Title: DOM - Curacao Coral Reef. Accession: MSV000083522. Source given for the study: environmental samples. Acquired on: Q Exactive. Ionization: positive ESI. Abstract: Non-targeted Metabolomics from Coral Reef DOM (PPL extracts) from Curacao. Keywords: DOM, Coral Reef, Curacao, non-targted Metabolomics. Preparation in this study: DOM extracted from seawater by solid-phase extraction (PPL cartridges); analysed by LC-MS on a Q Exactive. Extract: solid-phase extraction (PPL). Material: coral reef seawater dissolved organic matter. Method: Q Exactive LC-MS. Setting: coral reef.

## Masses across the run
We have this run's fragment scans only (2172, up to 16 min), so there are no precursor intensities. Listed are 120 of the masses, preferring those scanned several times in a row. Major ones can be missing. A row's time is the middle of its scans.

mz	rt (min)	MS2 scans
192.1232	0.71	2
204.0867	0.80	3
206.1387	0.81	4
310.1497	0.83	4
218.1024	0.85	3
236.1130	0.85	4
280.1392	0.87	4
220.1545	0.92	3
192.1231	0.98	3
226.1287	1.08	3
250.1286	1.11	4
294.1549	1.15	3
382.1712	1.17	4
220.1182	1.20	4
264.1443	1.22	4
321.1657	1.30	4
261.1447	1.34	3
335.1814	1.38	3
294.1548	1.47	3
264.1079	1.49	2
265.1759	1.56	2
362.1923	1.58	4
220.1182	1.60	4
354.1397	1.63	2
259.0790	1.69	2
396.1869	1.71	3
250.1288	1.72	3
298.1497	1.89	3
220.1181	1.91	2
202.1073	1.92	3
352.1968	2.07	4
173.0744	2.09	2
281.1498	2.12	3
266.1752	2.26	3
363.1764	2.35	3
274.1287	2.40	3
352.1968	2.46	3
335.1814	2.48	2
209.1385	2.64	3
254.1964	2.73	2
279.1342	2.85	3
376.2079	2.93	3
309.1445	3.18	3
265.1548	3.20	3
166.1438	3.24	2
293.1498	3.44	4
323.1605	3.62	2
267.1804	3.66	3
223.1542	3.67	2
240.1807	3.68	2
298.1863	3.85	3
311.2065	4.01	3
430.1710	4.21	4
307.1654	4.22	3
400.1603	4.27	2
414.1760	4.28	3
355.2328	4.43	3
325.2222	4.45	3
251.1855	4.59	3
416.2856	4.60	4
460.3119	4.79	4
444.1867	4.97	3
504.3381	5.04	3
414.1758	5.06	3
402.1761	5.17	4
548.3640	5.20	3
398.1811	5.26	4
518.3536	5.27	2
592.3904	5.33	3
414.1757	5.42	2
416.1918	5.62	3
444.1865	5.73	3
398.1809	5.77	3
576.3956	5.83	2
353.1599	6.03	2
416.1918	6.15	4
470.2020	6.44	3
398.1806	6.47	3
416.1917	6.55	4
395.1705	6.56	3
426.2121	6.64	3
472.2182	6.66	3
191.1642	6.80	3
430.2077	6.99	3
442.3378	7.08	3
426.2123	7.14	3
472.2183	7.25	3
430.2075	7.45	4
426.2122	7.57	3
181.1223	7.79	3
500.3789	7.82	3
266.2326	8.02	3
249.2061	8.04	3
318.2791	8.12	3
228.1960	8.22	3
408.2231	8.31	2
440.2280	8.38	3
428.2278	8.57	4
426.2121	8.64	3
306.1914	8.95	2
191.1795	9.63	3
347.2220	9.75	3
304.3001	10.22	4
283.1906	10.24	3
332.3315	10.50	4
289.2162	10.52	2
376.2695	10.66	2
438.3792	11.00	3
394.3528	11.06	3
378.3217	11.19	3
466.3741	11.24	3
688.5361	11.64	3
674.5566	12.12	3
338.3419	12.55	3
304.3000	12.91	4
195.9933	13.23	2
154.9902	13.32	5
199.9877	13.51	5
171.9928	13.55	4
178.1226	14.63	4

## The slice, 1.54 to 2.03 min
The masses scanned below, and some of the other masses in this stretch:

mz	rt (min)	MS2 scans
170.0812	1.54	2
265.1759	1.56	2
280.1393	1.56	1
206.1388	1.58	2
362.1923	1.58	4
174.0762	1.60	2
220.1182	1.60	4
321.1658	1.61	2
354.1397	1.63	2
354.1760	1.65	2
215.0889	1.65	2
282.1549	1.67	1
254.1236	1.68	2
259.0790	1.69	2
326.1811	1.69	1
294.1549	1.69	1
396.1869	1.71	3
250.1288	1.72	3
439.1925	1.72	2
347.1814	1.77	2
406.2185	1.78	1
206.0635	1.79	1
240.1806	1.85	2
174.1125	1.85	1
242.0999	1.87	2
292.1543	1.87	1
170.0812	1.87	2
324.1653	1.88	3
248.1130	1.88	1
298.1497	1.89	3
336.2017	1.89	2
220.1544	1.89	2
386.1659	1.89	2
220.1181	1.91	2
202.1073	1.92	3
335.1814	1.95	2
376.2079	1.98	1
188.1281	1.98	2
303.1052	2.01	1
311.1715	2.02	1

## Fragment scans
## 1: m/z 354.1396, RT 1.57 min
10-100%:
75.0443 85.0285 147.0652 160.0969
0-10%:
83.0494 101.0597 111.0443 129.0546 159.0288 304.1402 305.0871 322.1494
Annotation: Composition C13H24NO10+; not identified further. Confidence 0.91.
Assigned peaks: 305.0871 C12H17O9+; 160.0969 C7H14NO3+ (C6H10O7 lost); 159.0288 C6H7O5+ (C7H17NO5 lost); 147.0652 C6H11O4+; 129.0546 C6H9O3+; 111.0443 C6H7O2+; 101.0597 C5H9O2+; 85.0285 C4H5O2+; 83.0494 C5H7O+; 75.0443 C3H7O2+

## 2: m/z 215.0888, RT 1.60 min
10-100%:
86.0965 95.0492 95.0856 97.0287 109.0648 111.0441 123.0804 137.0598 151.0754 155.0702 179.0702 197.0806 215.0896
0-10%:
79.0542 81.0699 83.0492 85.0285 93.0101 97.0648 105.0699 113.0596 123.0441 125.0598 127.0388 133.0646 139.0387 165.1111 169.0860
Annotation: Low-mass fragments fit 139.0387 C7H7O3+, 105.0699 C8H9+, 79.0542 C6H7+. Formula: undetermined. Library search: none.

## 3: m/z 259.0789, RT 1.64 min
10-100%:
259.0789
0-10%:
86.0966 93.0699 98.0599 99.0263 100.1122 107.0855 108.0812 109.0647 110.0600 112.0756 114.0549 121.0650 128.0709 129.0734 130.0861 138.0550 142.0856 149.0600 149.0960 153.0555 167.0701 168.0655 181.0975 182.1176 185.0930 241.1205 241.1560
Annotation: Low-mass fragments fit 168.0655 C8H10NO3+, 138.0550 C7H8NO2+, 128.0709 C6H10NO2+, 121.0650 C8H9O+, 114.0549 C5H8NO2+, 112.0756 C6H10NO+, 110.0600 C6H8NO+, 109.0647 C7H9O+, 108.0812 C7H10N+, 107.0855 C8H11+, 98.0599 C5H8NO+, 93.0699 C7H9+. Formula: undetermined. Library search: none.

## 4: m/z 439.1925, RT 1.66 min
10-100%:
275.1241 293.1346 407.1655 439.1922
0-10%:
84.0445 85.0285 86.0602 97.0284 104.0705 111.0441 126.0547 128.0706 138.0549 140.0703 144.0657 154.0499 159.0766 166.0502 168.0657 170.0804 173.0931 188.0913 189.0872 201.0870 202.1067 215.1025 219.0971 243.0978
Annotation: Ion formula probably C17H31N2O11+. Confidence 0.80.
Assigned peaks: 439.1922 C17H31N2O11+ (precursor); 407.1655 C16H27N2O10+ (CH4O lost); 293.1346 C11H21N2O7+ (C6H10O4 lost); 275.1241 C11H19N2O6+ (C6H12O5 lost); 243.0978 C10H15N2O5+ (C7H16O6 lost); 219.0971 C8H15N2O5+; 215.1025 C9H15N2O4+; 202.1067 C9H16NO4+; 201.0870 C8H13N2O4+; 189.0872 C7H13N2O4+; 188.0913 C8H14NO4+; 170.0804 C8H12NO3+; 168.0657 C8H10NO3+; 166.0502 C8H8NO3+; 159.0766 C6H11N2O3+; 154.0499 C7H8NO3+; 144.0657 C6H10NO3+; 140.0703 C7H10NO2+; 138.0549 C7H8NO2+; 128.0706 C6H10NO2+; 126.0547 C6H8NO2+; 111.0441 C6H7O2+; 104.0705 C4H10NO2+; 97.0284 C5H5O2+; 86.0602 C4H8NO+; 85.0285 C4H5O2+; 84.0445 C4H6NO+

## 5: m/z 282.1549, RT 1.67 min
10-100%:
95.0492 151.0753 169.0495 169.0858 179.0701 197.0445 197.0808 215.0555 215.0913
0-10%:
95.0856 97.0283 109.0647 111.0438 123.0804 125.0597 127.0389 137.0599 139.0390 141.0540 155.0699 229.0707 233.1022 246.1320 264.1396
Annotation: Ion formula probably C11H24NO7+. Confidence 0.76.
Assigned peaks: 233.1022 C10H17O6+; 215.0913 C10H15O5+; 197.0808 C10H13O4+; 179.0701 C10H11O3+; 169.0858 C9H13O3+; 169.0495 C8H9O4+; 155.0699 C8H11O3+; 151.0753 C9H11O2+; 141.0540 C7H9O3+; 139.0390 C7H7O3+; 137.0599 C8H9O2+; 127.0389 C6H7O3+; 125.0597 C7H9O2+; 123.0804 C8H11O+; 111.0438 C6H7O2+; 109.0647 C7H9O+; 97.0283 C5H5O2+; 95.0856 C7H11+; 95.0492 C6H7O+

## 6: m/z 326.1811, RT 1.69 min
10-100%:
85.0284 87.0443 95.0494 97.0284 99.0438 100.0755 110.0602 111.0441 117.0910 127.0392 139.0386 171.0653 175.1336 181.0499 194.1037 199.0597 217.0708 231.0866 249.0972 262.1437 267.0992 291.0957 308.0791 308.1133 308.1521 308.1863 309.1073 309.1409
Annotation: Ion formula probably C13H28NO8+. Another ion of the same compound would help confirm this. Confidence 0.54.
Assigned peaks: 249.0972 C10H17O7+; 231.0866 C10H15O6+; 175.1336 C9H19O3+ (C4H9NO5 lost); 171.0653 C8H11O4+; 139.0386 C7H7O3+; 127.0392 C6H7O3+; 117.0910 C6H13O2+; 111.0441 C6H7O2+; 110.0602 C6H8NO+; 100.0755 C5H10NO+; 99.0438 C5H7O2+; 97.0284 C5H5O2+; 95.0494 C6H7O+; 87.0443 C4H7O2+; 85.0284 C4H5O2+

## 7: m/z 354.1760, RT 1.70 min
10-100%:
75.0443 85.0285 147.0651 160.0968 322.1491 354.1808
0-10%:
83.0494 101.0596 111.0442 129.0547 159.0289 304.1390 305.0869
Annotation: C14H28NO9+; most likely C14H27NO9 as [M+H]+. No structure assigned. Confidence 0.97. Class: Organooxygen compounds.
Assigned peaks: 322.1491 C13H24NO8+ (CH4O lost); 304.1390 C13H22NO7+; 160.0968 C7H14NO3+ (C7H14O6 lost); 159.0289 C6H7O5+; 147.0651 C6H11O4+; 129.0547 C6H9O3+; 111.0442 C6H7O2+; 101.0596 C5H9O2+; 85.0285 C4H5O2+; 83.0494 C5H7O+; 75.0443 C3H7O2+

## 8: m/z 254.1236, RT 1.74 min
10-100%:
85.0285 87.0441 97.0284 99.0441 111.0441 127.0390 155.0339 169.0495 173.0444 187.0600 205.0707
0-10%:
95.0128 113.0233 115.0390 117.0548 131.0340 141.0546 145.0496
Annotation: C9H20NO7+; most likely C9H16O7 as [M+NH4]+. No structure assigned. Confidence 0.99.
Assigned peaks: 205.0707 C8H13O6+; 187.0600 C8H11O5+; 173.0444 C7H9O5+; 169.0495 C8H9O4+; 155.0339 C7H7O4+; 145.0496 C6H9O4+; 141.0546 C7H9O3+; 131.0340 C5H7O4+; 127.0390 C6H7O3+; 117.0548 C5H9O3+ (C4H11NO4 lost); 115.0390 C5H7O3+; 113.0233 C5H5O3+; 111.0441 C6H7O2+; 99.0441 C5H7O2+; 97.0284 C5H5O2+; 95.0128 C5H3O2+; 87.0441 C4H7O2+ (C5H13NO5 lost); 85.0285 C4H5O2+

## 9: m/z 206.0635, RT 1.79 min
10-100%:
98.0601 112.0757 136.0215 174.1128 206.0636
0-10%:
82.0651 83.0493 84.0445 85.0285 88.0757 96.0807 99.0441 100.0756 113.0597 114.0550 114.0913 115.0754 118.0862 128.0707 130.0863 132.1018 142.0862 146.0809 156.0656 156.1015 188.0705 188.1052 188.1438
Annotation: Low-mass fragments fit 82.0651 C5H8N+. Formula: undetermined. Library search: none.

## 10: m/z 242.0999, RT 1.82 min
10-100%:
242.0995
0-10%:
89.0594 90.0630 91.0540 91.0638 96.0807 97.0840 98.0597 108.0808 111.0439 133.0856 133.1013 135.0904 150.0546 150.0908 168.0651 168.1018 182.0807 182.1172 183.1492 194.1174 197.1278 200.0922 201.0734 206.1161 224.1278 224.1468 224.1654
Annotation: C9H17NNaO5+; most likely C9H17NO5 as [M+Na]+. No structure assigned. Confidence 0.93. Class: Organooxygen compounds. Another ion of the same compound would help confirm this.
Assigned peaks: 242.0995 C9H17NNaO5+ (precursor); 201.0734 C7H14NaO5+ (C2H3N lost); 200.0922 C9H14NO4+; 182.0807 C9H12NO3+; 168.1018 C9H14NO2+; 168.0651 C8H10NO3+; 150.0908 C9H12NO+; 150.0546 C8H8NO2+; 133.0856 C6H13O3+ (C3H4NNaO2 lost); 111.0439 C6H7O2+; 108.0808 C7H10N+; 98.0597 C5H8NO+ (C4H9NaO4 lost); 96.0807 C6H10N+ (C3H7NaO5 lost); 91.0540 C7H7+; 89.0594 C4H9O2+ (C5H8NNaO3 lost)

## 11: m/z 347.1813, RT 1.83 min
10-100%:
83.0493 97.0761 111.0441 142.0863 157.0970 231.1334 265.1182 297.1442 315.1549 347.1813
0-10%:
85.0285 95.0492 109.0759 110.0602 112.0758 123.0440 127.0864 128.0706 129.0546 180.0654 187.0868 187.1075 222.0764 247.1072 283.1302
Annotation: C15H27N2O7+; most likely C15H26N2O7 as [M+H]+. No structure assigned. Confidence 0.86.
Assigned peaks: 347.1813 C15H27N2O7+ (precursor); 315.1549 C14H23N2O6+ (CH4O lost); 297.1442 C14H21N2O5+; 265.1182 C13H17N2O4+; 247.1072 C13H15N2O3+; 231.1334 C10H19N2O4+ (C5H8O3 lost); 187.1075 C8H15N2O3+ (C7H12O4 lost); 187.0868 C11H11N2O+; 180.0654 C9H10NO3+; 157.0970 C7H13N2O2+ (C8H14O5 lost); 142.0863 C7H12NO2+; 129.0546 C6H9O3+; 128.0706 C6H10NO2+; 127.0864 C6H11N2O+; 123.0440 C7H7O2+; 112.0758 C6H10NO+; 111.0441 C6H7O2+; 110.0602 C6H8NO+; 109.0759 C6H9N2+; 97.0761 C5H9N2+; 95.0492 C6H7O+; 85.0285 C4H5O2+; 83.0493 C5H7O+

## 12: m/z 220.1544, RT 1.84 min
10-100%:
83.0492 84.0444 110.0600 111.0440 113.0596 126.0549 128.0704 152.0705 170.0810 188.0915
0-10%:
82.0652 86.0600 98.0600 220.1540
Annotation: C10H22NO4+; most likely C10H21NO4 as [M+H]+. No structure assigned. Much of the strong signal is not assigned to this ion.

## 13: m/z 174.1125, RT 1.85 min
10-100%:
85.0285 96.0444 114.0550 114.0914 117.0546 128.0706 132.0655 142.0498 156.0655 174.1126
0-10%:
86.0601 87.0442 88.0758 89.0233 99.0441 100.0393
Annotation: C8H16NO3+; most likely C8H15NO3 as [M+H]+. No structure assigned. Confidence 0.89.
Assigned peaks: 174.1126 C8H16NO3+ (precursor); 132.0655 C5H10NO3+ (C3H6 lost); 128.0706 C6H10NO2+ (C2H6O lost); 117.0546 C5H9O3+ (C3H7N lost); 114.0914 C6H12NO+ (C2H4O2 lost); 114.0550 C5H8NO2+ (C3H8O lost); 100.0393 C4H6NO2+ (C4H10O lost); 99.0441 C5H7O2+ (C3H9NO lost); 96.0444 C5H6NO+; 89.0233 C3H5O3+ (C5H11N lost); 88.0758 C4H10NO+ (C4H6O2 lost); 87.0442 C4H7O2+ (C4H9NO lost); 86.0601 C4H8NO+ (C4H8O2 lost); 85.0285 C4H5O2+ (C4H11NO lost)

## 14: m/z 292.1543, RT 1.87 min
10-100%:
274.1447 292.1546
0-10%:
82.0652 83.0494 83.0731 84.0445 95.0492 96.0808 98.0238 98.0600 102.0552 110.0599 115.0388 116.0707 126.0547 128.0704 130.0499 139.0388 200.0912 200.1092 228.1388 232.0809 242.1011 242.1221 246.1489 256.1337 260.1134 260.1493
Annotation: C16H22NO4+; most likely C16H21NO4 as [M+H]+. No structure assigned. Confidence 0.83.
Assigned peaks: 292.1546 C16H22NO4+ (precursor); 274.1447 C16H20NO3+ (H2O lost); 256.1337 C16H18NO2+ (2 H2O lost); 246.1489 C15H20NO2+ (CH2O2 lost); 228.1388 C15H18NO+ (CH2O2 + H2O lost); 200.0912 C9H14NO4+ (C7H8 lost); 139.0388 C7H7O3+ (C9H15NO lost); 130.0499 C5H8NO3+ (C11H14O lost); 128.0704 C6H10NO2+ (C10H12O2 lost); 126.0547 C6H8NO2+ (C10H14O2 lost); 116.0707 C5H10NO2+ (C11H12O2 lost); 115.0388 C5H7O3+ (C11H15NO lost); 110.0599 C6H8NO+ (C10H14O3 lost); 102.0552 C4H8NO2+ (C12H14O2 lost); 98.0600 C5H8NO+ (C11H14O3 lost); 98.0238 C4H4NO2+ (C12H18O2 lost); 96.0808 C6H10N+ (C10H12O4 lost); 95.0492 C6H7O+ (C10H15NO3 lost); 84.0445 C4H6NO+; 83.0494 C5H7O+; 82.0652 C5H8N+
Structure candidates for C16H21NO4 [M+H]+, most likely first: O=C1C=C2C(O)(CCCN3CCC4=CCC(O)CC423)CO1: 0.19; O=C1CC2CC3C(=O)C4(O)N5CCCC13C4(C2)C(O)CC5: 0.15; something else: 0.66

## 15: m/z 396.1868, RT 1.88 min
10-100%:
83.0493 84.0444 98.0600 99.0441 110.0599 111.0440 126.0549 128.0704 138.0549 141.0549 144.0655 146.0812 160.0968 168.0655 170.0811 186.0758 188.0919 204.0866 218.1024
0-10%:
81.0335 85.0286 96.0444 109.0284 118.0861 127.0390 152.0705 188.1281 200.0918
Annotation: Tentatively COC1OC(C)C(OC2OC(CO)C(O)C(OC)C2NC(C)=O)C(O)C1O or a related isomer (C16H29NO10, [M+H]+). Confidence 0.50. Class: Organooxygen compounds.
Assigned peaks: 218.1024 C9H16NO5+ (C7H14O5 lost); 204.0866 C8H14NO5+ (C8H16O5 lost); 200.0918 C9H14NO4+ (C7H16O6 lost); 188.1281 C9H18NO3+; 188.0919 C8H14NO4+; 186.0758 C8H12NO4+; 170.0811 C8H12NO3+; 168.0655 C8H10NO3+; 160.0968 C7H14NO3+; 152.0705 C8H10NO2+; 146.0812 C6H12NO3+; 144.0655 C6H10NO3+; 141.0549 C7H9O3+; 138.0549 C7H8NO2+; 128.0704 C6H10NO2+; 127.0390 C6H7O3+; 126.0549 C6H8NO2+; 118.0861 C5H12NO2+; 111.0440 C6H7O2+; 110.0599 C6H8NO+; 109.0284 C6H5O2+; 99.0441 C5H7O2+; 98.0600 C5H8NO+; 96.0444 C5H6NO+; 85.0286 C4H5O2+; 84.0444 C4H6NO+; 83.0493 C5H7O+; 81.0335 C5H5O+

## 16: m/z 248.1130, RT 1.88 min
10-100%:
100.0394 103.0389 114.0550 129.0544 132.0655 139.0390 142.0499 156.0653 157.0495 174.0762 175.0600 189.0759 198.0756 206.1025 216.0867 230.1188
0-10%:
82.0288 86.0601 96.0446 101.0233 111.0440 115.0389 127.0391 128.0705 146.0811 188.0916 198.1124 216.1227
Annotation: C10H18NO6+; most likely C10H17NO6 as [M+H]+. No structure assigned. Confidence 0.83. Class: Carboxylic acids and derivatives.
Assigned peaks: 216.0867 C9H14NO5+ (CH4O lost); 206.1025 C8H16NO5+ (C2H2O lost); 198.0756 C9H12NO4+; 189.0759 C8H13O5+ (C2H5NO lost); 188.0916 C8H14NO4+ (C2H4O2 lost); 175.0600 C7H11O5+ (C3H7NO lost); 174.0762 C7H12NO4+ (C3H6O2 lost); 157.0495 C7H9O4+ (C3H9NO2 lost); 156.0653 C7H10NO3+ (C3H8O3 lost); 146.0811 C6H12NO3+ (C4H6O3 lost); 142.0499 C6H8NO3+ (C4H10O3 lost); 139.0390 C7H7O3+; 132.0655 C5H10NO3+ (C5H8O3 lost); 129.0544 C6H9O3+ (C4H9NO3 lost); 128.0705 C6H10NO2+ (C4H8O4 lost); 127.0391 C6H7O3+ (C4H11NO3 lost); 115.0389 C5H7O3+ (C5H11NO3 lost); 114.0550 C5H8NO2+ (C5H10O4 lost); 111.0440 C6H7O2+ (C4H11NO4 lost); 103.0389 C4H7O3+ (C6H11NO3 lost); 101.0233 C4H5O3+ (C6H13NO3 lost); 100.0394 C4H6NO2+ (C6H12O4 lost); 96.0446 C5H6NO+ (C5H12O5 lost); 86.0601 C4H8NO+ (C6H10O5 lost); 82.0288 C4H4NO+ (C6H14O5 lost)

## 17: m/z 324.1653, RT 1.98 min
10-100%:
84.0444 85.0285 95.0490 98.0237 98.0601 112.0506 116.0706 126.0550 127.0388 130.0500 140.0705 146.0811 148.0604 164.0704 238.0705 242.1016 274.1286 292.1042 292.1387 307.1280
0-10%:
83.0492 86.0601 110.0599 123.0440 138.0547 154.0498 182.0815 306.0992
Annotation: Ion formula probably C13H26NO8+. Another ion of the same compound would help confirm this. Confidence 0.68.
Assigned peaks: 292.1387 C12H22NO7+ (CH4O lost); 274.1286 C12H20NO6+; 242.1016 C11H16NO5+; 164.0704 C9H10NO2+; 154.0498 C7H8NO3+; 148.0604 C5H10NO4+ (C8H16O4 lost); 146.0811 C6H12NO3+ (C7H14O5 lost); 140.0705 C7H10NO2+; 138.0547 C7H8NO2+; 130.0500 C5H8NO3+ (C8H18O5 lost); 127.0388 C6H7O3+; 126.0550 C6H8NO2+; 123.0440 C7H7O2+; 116.0706 C5H10NO2+; 110.0599 C6H8NO+; 98.0601 C5H8NO+; 98.0237 C4H4NO2+; 95.0490 C6H7O+; 86.0601 C4H8NO+; 85.0285 C4H5O2+; 84.0444 C4H6NO+; 83.0492 C5H7O+

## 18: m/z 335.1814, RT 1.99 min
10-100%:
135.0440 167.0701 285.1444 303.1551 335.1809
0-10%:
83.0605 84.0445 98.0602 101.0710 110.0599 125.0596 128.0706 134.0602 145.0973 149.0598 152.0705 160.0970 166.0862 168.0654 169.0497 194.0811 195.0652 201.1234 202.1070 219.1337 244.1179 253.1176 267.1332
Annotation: Precursor loses CH4O to 303.1551, C3H9NO2 to 244.1179. Candidate ion formulas, none certain: C14H27N2O7+, score 0.67. If C14H27N2O7+: assigned ions: 303.1551 C13H23N2O6+, 285.1444 C13H21N2O5+, 267.1332 C13H19N2O4+, 253.1176 C12H17N2O4+, 244.1179 C11H18NO5+, 219.1337 C9H19N2O4+, 202.1070 C9H16NO4+, 201.1234 C9H17N2O3+, 169.0497 C8H9O4+, 168.0654 C8H10NO3+, 167.0701 C9H11O3+, 166.0862 C9H12NO2+, 160.0970 C7H14NO3+, 152.0705 C8H10NO2+, 149.0598 C9H9O2+, 145.0973 C6H13N2O2+, 135.0440 C8H7O2+, 134.0602 C8H8NO+, 128.0706 C6H10NO2+, 125.0596 C7H9O2+, 110.0599 C6H8NO+, 101.0710 C4H9N2O+, 98.0602 C5H8NO+, 84.0445 C4H6NO+, 83.0605 C4H7N2+. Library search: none.

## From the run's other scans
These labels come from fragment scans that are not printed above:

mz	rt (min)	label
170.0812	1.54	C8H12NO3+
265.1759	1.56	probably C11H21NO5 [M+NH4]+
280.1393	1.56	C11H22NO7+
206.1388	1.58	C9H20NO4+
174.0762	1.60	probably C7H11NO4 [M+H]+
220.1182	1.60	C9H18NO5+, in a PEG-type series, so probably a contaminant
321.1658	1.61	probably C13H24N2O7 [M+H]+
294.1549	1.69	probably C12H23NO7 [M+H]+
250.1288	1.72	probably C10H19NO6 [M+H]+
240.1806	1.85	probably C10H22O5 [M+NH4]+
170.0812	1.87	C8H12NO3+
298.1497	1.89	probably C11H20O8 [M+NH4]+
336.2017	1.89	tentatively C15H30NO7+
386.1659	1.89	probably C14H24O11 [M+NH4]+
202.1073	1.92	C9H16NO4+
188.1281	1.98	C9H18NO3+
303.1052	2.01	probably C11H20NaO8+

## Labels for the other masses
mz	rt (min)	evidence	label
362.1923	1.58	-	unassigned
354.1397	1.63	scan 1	C13H24NO10+
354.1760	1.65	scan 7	probably C14H27NO9 [M+H]+
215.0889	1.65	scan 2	unassigned
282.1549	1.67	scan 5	tentatively C11H24NO7+
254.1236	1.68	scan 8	probably C9H16O7 [M+NH4]+
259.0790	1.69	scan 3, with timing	probably [M+Na]+ of the molecule that gives 254.1236 (C9H16O7)
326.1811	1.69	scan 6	tentatively C13H28NO8+
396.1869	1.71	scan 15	tentatively COC1OC(C)C(OC2OC(CO)C(O)C(OC)C2NC(C)=O)C(O)C1O or an isomer, C16H29NO10 [M+H]+
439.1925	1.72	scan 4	tentatively C17H31N2O11+
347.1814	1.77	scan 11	probably C15H26N2O7 [M+H]+
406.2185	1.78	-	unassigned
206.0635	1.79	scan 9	unassigned
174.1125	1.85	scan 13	probably C8H15NO3 [M+H]+
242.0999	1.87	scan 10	probably C9H17NO5 [M+Na]+
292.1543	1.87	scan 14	probably C16H21NO4 [M+H]+
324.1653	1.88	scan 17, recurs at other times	tentatively C13H26NO8+ (perhaps background, or a peak's tail)
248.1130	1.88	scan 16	probably C10H17NO6 [M+H]+
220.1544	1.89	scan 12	probably C10H21NO4 [M+H]+ (the spectrum may be mixed)
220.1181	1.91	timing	probably [M+H]+ of the molecule that gives 242.0999 (C9H17NO5)
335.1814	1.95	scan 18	unassigned
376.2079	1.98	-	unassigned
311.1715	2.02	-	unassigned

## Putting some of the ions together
- At 1.68 min, 2 masses probably come from one molecule, C9H16O7: 254.1236 [M+NH4]+ and 259.0790 [M+Na]+.
- At 1.87 min, 2 masses probably come from one molecule, C9H17NO5: 242.0999 [M+Na]+ and 220.1181 [M+H]+.